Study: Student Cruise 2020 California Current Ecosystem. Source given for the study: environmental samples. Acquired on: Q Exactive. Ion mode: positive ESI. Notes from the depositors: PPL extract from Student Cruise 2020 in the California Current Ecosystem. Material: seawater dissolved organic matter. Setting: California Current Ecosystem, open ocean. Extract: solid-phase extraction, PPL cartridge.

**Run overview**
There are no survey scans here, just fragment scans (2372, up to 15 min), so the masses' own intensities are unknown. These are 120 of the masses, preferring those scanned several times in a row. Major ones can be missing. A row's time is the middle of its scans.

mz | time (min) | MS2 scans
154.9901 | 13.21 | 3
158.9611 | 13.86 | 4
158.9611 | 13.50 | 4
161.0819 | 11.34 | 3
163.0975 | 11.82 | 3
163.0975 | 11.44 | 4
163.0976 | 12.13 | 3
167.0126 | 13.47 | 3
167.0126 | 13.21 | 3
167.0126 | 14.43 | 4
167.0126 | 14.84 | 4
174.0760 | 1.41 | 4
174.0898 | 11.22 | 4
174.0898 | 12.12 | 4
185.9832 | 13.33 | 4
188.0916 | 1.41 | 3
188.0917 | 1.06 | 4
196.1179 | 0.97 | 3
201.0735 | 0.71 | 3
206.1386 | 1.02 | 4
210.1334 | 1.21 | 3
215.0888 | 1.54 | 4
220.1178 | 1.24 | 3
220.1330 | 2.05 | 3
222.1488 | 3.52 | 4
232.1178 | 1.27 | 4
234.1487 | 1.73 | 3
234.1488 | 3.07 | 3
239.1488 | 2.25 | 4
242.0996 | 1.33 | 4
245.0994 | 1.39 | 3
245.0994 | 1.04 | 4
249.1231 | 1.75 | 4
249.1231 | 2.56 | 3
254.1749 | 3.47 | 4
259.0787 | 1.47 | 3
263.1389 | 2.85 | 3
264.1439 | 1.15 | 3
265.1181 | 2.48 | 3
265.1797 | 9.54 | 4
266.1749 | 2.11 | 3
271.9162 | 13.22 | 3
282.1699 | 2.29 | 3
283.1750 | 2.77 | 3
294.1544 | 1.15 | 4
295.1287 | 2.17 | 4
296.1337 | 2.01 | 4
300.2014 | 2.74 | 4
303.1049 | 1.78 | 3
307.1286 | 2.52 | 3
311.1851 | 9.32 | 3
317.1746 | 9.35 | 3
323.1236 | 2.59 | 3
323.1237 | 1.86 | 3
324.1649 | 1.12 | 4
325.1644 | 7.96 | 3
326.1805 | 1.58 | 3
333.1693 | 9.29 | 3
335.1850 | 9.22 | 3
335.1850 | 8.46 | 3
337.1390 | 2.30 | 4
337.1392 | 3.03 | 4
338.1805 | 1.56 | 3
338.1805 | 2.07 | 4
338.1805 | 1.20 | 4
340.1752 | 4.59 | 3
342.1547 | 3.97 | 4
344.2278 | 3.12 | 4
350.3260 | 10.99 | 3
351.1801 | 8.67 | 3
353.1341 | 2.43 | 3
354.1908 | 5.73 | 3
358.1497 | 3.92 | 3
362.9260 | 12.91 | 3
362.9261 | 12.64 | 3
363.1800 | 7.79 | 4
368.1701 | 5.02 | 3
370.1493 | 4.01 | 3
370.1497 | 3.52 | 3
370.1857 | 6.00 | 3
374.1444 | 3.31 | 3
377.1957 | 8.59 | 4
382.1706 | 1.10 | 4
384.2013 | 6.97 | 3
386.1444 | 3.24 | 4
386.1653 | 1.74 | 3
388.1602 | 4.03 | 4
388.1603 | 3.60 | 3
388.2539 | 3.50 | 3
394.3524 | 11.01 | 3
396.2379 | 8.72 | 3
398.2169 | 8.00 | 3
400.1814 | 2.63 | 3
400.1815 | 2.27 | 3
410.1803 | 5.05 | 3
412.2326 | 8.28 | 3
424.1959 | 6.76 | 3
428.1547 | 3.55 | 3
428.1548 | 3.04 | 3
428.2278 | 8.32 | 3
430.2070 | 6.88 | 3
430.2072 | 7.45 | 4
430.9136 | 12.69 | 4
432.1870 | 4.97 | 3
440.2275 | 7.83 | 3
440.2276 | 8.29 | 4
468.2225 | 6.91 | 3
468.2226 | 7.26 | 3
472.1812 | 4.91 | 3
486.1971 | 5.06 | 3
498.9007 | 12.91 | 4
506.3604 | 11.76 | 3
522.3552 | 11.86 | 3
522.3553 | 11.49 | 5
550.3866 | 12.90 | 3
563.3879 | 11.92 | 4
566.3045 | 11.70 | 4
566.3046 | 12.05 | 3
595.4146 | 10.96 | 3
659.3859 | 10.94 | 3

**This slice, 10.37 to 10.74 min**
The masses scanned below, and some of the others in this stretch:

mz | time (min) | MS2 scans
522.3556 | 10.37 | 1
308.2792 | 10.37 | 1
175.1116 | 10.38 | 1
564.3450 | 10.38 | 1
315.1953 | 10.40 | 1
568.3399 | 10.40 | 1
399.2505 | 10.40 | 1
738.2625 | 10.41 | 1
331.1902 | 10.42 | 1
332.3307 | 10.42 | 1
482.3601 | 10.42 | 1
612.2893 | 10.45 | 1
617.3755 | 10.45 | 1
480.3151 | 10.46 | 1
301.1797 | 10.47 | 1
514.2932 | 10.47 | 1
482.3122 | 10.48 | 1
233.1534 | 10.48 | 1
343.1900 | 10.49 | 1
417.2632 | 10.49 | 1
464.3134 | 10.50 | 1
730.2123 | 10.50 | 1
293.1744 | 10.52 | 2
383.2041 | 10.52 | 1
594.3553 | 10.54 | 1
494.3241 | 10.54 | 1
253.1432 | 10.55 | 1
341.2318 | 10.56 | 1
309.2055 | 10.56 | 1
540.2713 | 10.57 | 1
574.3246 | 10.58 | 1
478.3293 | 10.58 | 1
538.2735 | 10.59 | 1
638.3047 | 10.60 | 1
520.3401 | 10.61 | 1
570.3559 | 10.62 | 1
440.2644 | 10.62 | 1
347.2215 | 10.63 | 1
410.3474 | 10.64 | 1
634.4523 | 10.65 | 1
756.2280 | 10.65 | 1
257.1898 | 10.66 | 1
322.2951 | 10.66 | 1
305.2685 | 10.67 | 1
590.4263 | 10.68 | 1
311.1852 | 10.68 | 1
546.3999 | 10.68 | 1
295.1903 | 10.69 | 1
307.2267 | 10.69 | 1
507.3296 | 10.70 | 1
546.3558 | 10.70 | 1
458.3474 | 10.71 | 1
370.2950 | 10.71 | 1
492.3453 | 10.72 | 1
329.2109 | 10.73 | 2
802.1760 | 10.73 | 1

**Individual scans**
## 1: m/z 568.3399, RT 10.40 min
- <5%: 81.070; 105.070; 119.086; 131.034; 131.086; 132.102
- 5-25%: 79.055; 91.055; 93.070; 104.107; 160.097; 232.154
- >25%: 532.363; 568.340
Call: Fragments with one fitting formula: 105.070 C8H9+, 104.107 C5H14NO+, 93.070 C7H9+, 91.055 C7H7+, 79.055 C6H7+.

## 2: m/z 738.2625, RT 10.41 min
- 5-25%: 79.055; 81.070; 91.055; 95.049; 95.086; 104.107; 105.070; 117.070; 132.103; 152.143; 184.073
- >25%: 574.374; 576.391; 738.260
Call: Fragments with one fitting formula: 152.143 C10H18N+, 132.103 C6H14NO2+, 117.070 C9H9+, 105.070 C8H9+, 104.107 C5H14NO+, 95.086 C7H11+, 95.049 C6H7O+, 91.055 C7H7+, 81.070 C6H9+, 79.055 C6H7+. Commonly read as 104.107 (choline), though other structures fit.

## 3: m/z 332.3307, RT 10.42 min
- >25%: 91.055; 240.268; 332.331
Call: Tentatively Benzyl-dimethyl-tetradecylammonium, CCCCCCCCCCCCCC[N+](C)(C)Cc1ccccc1 or a related isomer (C23H42N, [M]+). (p = 0.64). Class: Benzene and substituted derivatives.
Possible structures for C23H42N [M]+ (probability): 32% Benzyl-dimethyl-tetradecylammonium, CCCCCCCCCCCCCC[N+](C)(C)Cc1ccccc1; 68% not listed
Annotated peaks: m/z 332.331 C23H42N+ (precursor); m/z 240.268 C16H34N+; m/z 91.055 C7H7+

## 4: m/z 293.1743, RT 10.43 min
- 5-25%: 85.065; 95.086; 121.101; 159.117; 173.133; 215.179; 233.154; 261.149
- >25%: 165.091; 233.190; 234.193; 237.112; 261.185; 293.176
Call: Tentative composition C17H25O4+. (p = 0.83).
Annotated peaks: m/z 293.176 C17H25O4+ (precursor); m/z 261.149 C16H21O3+; m/z 233.154 C15H21O2+; m/z 215.179 C16H23+; m/z 173.133 C13H17+; m/z 165.091 C10H13O2+; m/z 159.117 C12H15+; m/z 121.101 C9H13+; m/z 95.086 C7H11+; m/z 85.065 C5H9O+

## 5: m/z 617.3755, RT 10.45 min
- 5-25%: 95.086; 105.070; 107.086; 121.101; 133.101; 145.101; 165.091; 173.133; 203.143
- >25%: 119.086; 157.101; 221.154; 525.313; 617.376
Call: Fragments with one fitting formula: 173.133 C13H17+, 157.101 C12H13+, 145.101 C11H13+, 133.101 C10H13+, 121.101 C9H13+, 119.086 C9H11+, 107.086 C8H11+, 105.070 C8H9+, 95.086 C7H11+. Tentative formulas, best first: C39H54O4P+, score 0.10; C29H53N4O10+, score 0.09.

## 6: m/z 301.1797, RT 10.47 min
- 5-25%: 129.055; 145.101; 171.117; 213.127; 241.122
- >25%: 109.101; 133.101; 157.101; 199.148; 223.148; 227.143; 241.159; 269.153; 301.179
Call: Ion formula C19H25O3+; adduct and structure open. (p = 1.00).
Annotated peaks: m/z 301.179 C19H25O3+ (precursor); m/z 269.153 C18H21O2+; m/z 241.159 C17H21O+; m/z 241.122 C16H17O2+; m/z 227.143 C16H19O+; m/z 213.127 C15H17O+; m/z 199.148 C15H19+; m/z 171.117 C13H15+; m/z 157.101 C12H13+; m/z 145.101 C11H13+; m/z 133.101 C10H13+; m/z 129.055 C6H9O3+; m/z 109.101 C8H13+

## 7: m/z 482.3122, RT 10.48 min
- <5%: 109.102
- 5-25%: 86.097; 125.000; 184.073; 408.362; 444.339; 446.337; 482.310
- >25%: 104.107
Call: Tentative composition C26H44NO7+. The call may need more than this one scan. (p = 0.57).
Annotated peaks: m/z 482.310 C26H44NO7+ (precursor); m/z 104.107 C5H14NO+; m/z 86.097 C5H12N+

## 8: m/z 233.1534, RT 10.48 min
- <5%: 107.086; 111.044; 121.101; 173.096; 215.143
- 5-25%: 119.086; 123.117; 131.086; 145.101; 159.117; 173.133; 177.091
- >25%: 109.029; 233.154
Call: Ion formula C15H21O2+; adduct and structure open. (p = 1.00).
Annotated peaks: m/z 233.154 C15H21O2+ (precursor); m/z 215.143 C15H19O+; m/z 177.091 C11H13O2+; m/z 173.133 C13H17+; m/z 173.096 C12H13O+; m/z 159.117 C12H15+; m/z 145.101 C11H13+; m/z 131.086 C10H11+; m/z 123.117 C9H15+; m/z 121.101 C9H13+; m/z 119.086 C9H11+; m/z 111.044 C6H7O2+; m/z 109.029 C6H5O2+; m/z 107.086 C8H11+

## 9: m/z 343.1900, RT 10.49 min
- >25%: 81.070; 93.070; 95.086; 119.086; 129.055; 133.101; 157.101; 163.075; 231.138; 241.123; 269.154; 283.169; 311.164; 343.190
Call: Ion formula C21H27O4+; adduct and structure open. (p = 0.99).
Annotated peaks: m/z 343.190 C21H27O4+ (precursor); m/z 311.164 C20H23O3+; m/z 283.169 C19H23O2+; m/z 269.154 C18H21O2+; m/z 241.123 C16H17O2+; m/z 231.138 C15H19O2+; m/z 163.075 C10H11O2+; m/z 157.101 C12H13+; m/z 133.101 C10H13+; m/z 129.055 C6H9O3+; m/z 119.086 C9H11+; m/z 95.086 C7H11+; m/z 93.070 C7H9+; m/z 81.070 C6H9+

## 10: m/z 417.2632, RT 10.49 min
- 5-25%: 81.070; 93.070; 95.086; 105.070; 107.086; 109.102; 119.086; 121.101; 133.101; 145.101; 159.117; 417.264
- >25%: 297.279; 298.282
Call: Ion formula C25H37O5+; adduct and structure open. (p = 1.00).
Annotated peaks: m/z 417.264 C25H37O5+ (precursor); m/z 159.117 C12H15+; m/z 145.101 C11H13+; m/z 133.101 C10H13+; m/z 121.101 C9H13+; m/z 119.086 C9H11+; m/z 109.102 C8H13+; m/z 107.086 C8H11+; m/z 105.070 C8H9+; m/z 95.086 C7H11+; m/z 93.070 C7H9+; m/z 81.070 C6H9+

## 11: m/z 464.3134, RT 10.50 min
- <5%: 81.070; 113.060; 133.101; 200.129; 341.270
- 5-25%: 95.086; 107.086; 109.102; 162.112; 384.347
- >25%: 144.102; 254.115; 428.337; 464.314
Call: Neutral losses: HCl to 428.337. Fragments with one fitting formula: 109.102 C8H13+, 107.086 C8H11+, 95.086 C7H11+.

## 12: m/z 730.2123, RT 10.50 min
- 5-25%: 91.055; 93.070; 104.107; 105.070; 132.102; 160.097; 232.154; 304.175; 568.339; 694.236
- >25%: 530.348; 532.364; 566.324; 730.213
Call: Fragments with one fitting formula: 132.102 C6H14NO2+, 105.070 C8H9+, 104.107 C5H14NO+, 93.070 C7H9+, 91.055 C7H7+.

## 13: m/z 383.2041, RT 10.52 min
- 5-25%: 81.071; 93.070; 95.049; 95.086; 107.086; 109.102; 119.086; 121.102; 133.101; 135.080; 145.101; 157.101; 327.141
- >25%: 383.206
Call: Tentatively Tributyl citrate, CCCCOC(=O)CC(O)(CC(=O)OCCCC)C(=O)OCCCC or a related isomer (C18H32O7, [M+Na]+). This ion alone may not settle the call. (p = 0.63).
Annotated peaks: m/z 383.206 C18H32NaO7+ (precursor); m/z 157.101 C12H13+; m/z 145.101 C11H13+; m/z 135.080 C9H11O+; m/z 133.101 C10H13+; m/z 121.102 C9H13+; m/z 119.086 C9H11+; m/z 109.102 C8H13+; m/z 107.086 C8H11+; m/z 95.086 C7H11+; m/z 95.049 C6H7O+; m/z 93.070 C7H9+; m/z 81.071 C6H9+

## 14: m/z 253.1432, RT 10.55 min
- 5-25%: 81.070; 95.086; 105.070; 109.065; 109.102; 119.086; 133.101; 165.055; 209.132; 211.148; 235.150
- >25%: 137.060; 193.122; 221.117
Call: Ion C14H21O4+, likely [M+H]+ of C14H20O4; structure open. (p = 0.89).
Possible structures for C14H20O4 [M+H]+ (probability): 9% COC(=O)CCC(=O)C1=C(C)C(=O)CCC1(C)C (in silico); 7% COC(=O)C1(C)CC2C(=O)CC1(C)C(=O)C2(C)C; 84% not listed
Annotated peaks: m/z 221.117 C13H17O3+; m/z 193.122 C12H17O2+; m/z 165.055 C9H9O3+; m/z 137.060 C8H9O2+; m/z 133.101 C10H13+; m/z 119.086 C9H11+; m/z 109.102 C8H13+; m/z 109.065 C7H9O+; m/z 105.070 C8H9+; m/z 95.086 C7H11+; m/z 81.070 C6H9+

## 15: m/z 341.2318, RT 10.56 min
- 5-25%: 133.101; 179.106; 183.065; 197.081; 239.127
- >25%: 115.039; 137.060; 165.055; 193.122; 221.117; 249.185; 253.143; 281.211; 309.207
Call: Ion C19H33O5+, likely [M+H]+ of C19H32O5; structure open. (p = 0.90).
Annotated peaks: m/z 309.207 C18H29O4+; m/z 281.211 C17H29O3+; m/z 249.185 C16H25O2+; m/z 197.081 C10H13O4+; m/z 193.122 C12H17O2+; m/z 183.065 C9H11O4+; m/z 179.106 C11H15O2+; m/z 165.055 C9H9O3+; m/z 137.060 C8H9O2+; m/z 133.101 C10H13+; m/z 115.039 C5H7O3+

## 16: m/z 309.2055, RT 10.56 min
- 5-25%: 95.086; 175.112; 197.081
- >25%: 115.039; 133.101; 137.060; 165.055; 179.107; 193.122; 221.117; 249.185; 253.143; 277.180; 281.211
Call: Ion formula C18H29O4+; adduct and structure open. (p = 1.00).
Annotated peaks: m/z 281.211 C17H29O3+; m/z 277.180 C17H25O3+; m/z 249.185 C16H25O2+; m/z 221.117 C13H17O3+; m/z 197.081 C10H13O4+; m/z 193.122 C12H17O2+; m/z 179.107 C11H15O2+; m/z 175.112 C12H15O+; m/z 165.055 C9H9O3+; m/z 137.060 C8H9O2+; m/z 133.101 C10H13+; m/z 115.039 C5H7O3+; m/z 95.086 C7H11+

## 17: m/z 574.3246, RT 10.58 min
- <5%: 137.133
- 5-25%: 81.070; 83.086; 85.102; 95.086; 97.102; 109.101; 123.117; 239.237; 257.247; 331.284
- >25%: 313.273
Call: Ion formula C25H52NO11S+; adduct and structure open.

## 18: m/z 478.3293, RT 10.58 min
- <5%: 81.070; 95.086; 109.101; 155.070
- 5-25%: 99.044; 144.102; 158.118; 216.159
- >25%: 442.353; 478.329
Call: Tentative composition C24H49NO6P+. The call may need more than this one scan.

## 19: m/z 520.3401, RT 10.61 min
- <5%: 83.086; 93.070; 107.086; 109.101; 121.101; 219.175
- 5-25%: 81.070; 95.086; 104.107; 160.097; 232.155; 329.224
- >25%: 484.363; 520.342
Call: Fragments with one fitting formula: 104.107 C5H14NO+, 95.086 C7H11+, 81.070 C6H9+.

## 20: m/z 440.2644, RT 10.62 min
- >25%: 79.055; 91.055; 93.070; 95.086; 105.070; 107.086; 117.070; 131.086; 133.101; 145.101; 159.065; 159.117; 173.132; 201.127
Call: Ion C23H38NO7+, likely [M+NH4]+ of C23H34O7; structure open. (p = 0.99).
Annotated peaks: m/z 201.127 C14H17O+; m/z 173.132 C13H17+; m/z 159.117 C12H15+; m/z 159.065 C7H11O4+; m/z 145.101 C11H13+; m/z 133.101 C10H13+; m/z 131.086 C10H11+; m/z 117.070 C9H9+; m/z 107.086 C8H11+; m/z 105.070 C8H9+; m/z 95.086 C7H11+; m/z 93.070 C7H9+; m/z 91.055 C7H7+; m/z 79.055 C6H7+

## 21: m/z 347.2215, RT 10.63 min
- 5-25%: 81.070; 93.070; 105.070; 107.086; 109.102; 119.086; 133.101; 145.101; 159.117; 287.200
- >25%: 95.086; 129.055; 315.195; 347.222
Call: Ion C21H31O4+, likely [M+H]+ of C21H30O4; structure open. (p = 0.70).
Annotated peaks: m/z 347.222 C21H31O4+ (precursor); m/z 315.195 C20H27O3+; m/z 159.117 C12H15+; m/z 145.101 C11H13+; m/z 133.101 C10H13+; m/z 129.055 C6H9O3+; m/z 119.086 C9H11+; m/z 109.102 C8H13+; m/z 107.086 C8H11+; m/z 105.070 C8H9+; m/z 95.086 C7H11+; m/z 93.070 C7H9+; m/z 81.070 C6H9+

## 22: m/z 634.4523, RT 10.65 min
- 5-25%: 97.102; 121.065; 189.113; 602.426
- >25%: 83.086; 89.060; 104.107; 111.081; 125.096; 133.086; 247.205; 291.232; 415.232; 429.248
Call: Ion formula C33H64NO10+; adduct and structure open. (p = 1.00).
Annotated peaks: m/z 602.426 C32H60NO9+; m/z 291.232 C19H31O2+; m/z 189.113 C9H17O4+; m/z 133.086 C6H13O3+; m/z 125.096 C8H13O+; m/z 121.065 C8H9O+; m/z 111.081 C7H11O+; m/z 97.102 C7H13+; m/z 89.060 C4H9O2+; m/z 83.086 C6H11+

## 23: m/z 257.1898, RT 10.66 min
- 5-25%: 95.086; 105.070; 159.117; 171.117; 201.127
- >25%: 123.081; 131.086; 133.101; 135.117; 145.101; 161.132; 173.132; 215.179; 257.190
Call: Ion formula C18H25O+; adduct and structure open. (p = 1.00).
Annotated peaks: m/z 257.190 C18H25O+ (precursor); m/z 215.179 C16H23+; m/z 201.127 C14H17O+; m/z 173.132 C13H17+; m/z 171.117 C13H15+; m/z 161.132 C12H17+; m/z 159.117 C12H15+; m/z 145.101 C11H13+; m/z 135.117 C10H15+; m/z 133.101 C10H13+; m/z 131.086 C10H11+; m/z 123.081 C8H11O+; m/z 105.070 C8H9+; m/z 95.086 C7H11+

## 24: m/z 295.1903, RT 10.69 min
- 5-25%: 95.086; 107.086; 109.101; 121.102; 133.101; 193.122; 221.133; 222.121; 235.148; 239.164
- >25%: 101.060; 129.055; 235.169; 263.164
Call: Ion C17H27O4+, likely [M+H]+ of C17H26O4; structure open. (p = 0.95).
Annotated peaks: m/z 263.164 C16H23O3+; m/z 235.169 C15H23O2+; m/z 133.101 C10H13+; m/z 129.055 C6H9O3+; m/z 121.102 C9H13+; m/z 109.101 C8H13+; m/z 107.086 C8H11+; m/z 101.060 C5H9O2+; m/z 95.086 C7H11+

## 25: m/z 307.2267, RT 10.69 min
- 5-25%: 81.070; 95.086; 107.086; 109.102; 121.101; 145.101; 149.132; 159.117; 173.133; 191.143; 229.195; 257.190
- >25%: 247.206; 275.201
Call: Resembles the [M+H-2H2O]+ spectrum of Canangalia H (COC(=O)C=C(C)CCC1C(C)(O)CCC(O)C1(C)C, m/z 249.1849); the precursor differs by +C3H6O. That gives C19H31O3+. Treat the relationship as a lead only.
Annotated peaks: m/z 275.201 C18H27O2+; m/z 257.190 C18H25O+; m/z 247.206 C17H27O+; m/z 191.143 C13H19O+; m/z 173.133 C13H17+; m/z 159.117 C12H15+; m/z 145.101 C11H13+; m/z 121.101 C9H13+; m/z 109.102 C8H13+; m/z 107.086 C8H11+; m/z 95.086 C7H11+; m/z 81.070 C6H9+

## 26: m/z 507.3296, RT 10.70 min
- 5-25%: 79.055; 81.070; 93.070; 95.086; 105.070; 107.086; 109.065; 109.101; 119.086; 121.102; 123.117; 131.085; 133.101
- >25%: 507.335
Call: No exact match. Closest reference: Ecdysterone, CC(C)(O)CCC(O)C(C)(O)C1CCC2(O)C3=CC(=O)C4CC(O)C(O)CC4(C)C3CCC12C ([M+H]+ 481.3160), shifted by +26.0157 (+C2H2). Likely C29H46O7, observed as [M+H]+. Treat the relationship as a lead only.
Annotated peaks: m/z 507.335 C29H47O7+ (precursor); m/z 133.101 C10H13+; m/z 131.085 C10H11+; m/z 121.102 C9H13+; m/z 119.086 C9H11+; m/z 109.101 C8H13+; m/z 109.065 C7H9O+; m/z 107.086 C8H11+; m/z 105.070 C8H9+; m/z 95.086 C7H11+; m/z 93.070 C7H9+; m/z 81.070 C6H9+; m/z 79.055 C6H7+

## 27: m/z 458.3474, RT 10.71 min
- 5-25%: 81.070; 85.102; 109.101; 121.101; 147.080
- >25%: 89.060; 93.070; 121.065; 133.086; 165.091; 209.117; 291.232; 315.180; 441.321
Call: Ion formula C25H48NO6+; adduct and structure open. (p = 1.00). Class: Benzene and substituted derivatives.
Annotated peaks: m/z 441.321 C25H45O6+; m/z 315.180 C16H27O6+; m/z 165.091 C10H13O2+; m/z 147.080 C10H11O+; m/z 121.101 C9H13+; m/z 121.065 C8H9O+; m/z 109.101 C8H13+; m/z 93.070 C7H9+; m/z 85.102 C6H13+; m/z 81.070 C6H9+

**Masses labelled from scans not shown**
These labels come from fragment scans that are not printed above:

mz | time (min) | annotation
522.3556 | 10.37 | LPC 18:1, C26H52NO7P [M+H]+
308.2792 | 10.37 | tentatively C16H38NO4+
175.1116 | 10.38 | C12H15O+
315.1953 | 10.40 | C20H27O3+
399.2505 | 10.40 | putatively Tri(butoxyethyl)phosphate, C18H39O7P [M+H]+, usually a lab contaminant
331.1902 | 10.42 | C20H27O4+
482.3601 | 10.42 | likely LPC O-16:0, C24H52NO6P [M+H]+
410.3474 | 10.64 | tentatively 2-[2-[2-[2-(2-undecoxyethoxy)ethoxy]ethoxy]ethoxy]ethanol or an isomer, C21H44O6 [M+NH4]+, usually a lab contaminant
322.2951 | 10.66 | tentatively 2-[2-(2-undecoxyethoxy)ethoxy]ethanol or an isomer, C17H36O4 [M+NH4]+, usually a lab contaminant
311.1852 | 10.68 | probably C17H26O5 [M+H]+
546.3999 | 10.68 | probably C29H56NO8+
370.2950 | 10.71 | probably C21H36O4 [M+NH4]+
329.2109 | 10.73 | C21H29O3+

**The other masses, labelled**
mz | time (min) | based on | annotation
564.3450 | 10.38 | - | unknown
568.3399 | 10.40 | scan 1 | unknown
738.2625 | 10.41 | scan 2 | unknown
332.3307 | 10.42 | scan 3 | tentatively Benzyl-dimethyl-tetradecylammonium or an isomer, C23H42N [M]+, usually a lab contaminant
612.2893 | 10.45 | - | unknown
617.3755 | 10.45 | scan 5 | unknown
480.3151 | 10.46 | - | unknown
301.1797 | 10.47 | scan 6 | C19H25O3+
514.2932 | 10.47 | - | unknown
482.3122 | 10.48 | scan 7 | tentatively C26H44NO7+
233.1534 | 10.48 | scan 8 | C15H21O2+
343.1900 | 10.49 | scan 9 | C21H27O4+
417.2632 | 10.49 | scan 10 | C25H37O5+
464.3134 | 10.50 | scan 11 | unknown
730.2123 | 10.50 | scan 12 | unknown
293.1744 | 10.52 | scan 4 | tentatively C17H25O4+
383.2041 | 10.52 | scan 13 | tentatively Tributyl citrate or an isomer, C18H32O7 [M+Na]+, usually a lab contaminant
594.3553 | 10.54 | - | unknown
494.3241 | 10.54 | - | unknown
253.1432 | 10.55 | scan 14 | probably C14H20O4 [M+H]+
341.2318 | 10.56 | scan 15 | probably C19H32O5 [M+H]+
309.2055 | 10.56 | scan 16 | C18H29O4+
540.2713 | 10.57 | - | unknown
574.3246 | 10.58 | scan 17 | probably C25H52NO11S+
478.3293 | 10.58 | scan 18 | tentatively C24H49NO6P+
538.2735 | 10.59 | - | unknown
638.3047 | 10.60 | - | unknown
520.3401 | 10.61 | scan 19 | unknown
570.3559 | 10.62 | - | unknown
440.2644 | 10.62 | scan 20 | probably C23H34O7 [M+NH4]+
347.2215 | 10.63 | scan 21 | probably C21H30O4 [M+H]+
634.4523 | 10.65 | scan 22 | C33H64NO10+
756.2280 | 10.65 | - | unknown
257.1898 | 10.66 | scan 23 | C18H25O+
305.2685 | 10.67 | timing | probably [M+H]+ of the molecule that gives 322.2951 (tentatively 2-[2-(2-undecoxyethoxy)ethoxy]ethanol or an isomer), usually a lab contaminant
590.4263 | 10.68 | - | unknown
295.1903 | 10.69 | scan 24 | probably C17H26O4 [M+H]+
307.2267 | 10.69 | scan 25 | C19H31O3+
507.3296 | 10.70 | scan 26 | probably C29H46O7 [M+H]+
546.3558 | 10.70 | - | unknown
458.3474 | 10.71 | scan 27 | C25H48NO6+
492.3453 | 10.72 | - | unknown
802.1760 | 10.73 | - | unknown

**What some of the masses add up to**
- At 10.66 min, 2 masses probably come from one molecule, tentatively 2-[2-(2-undecoxyethoxy)ethoxy]ethanol or an isomer (C17H36O4), usually a lab contaminant: 322.2951 [M+NH4]+ and 305.2685 [M+H]+.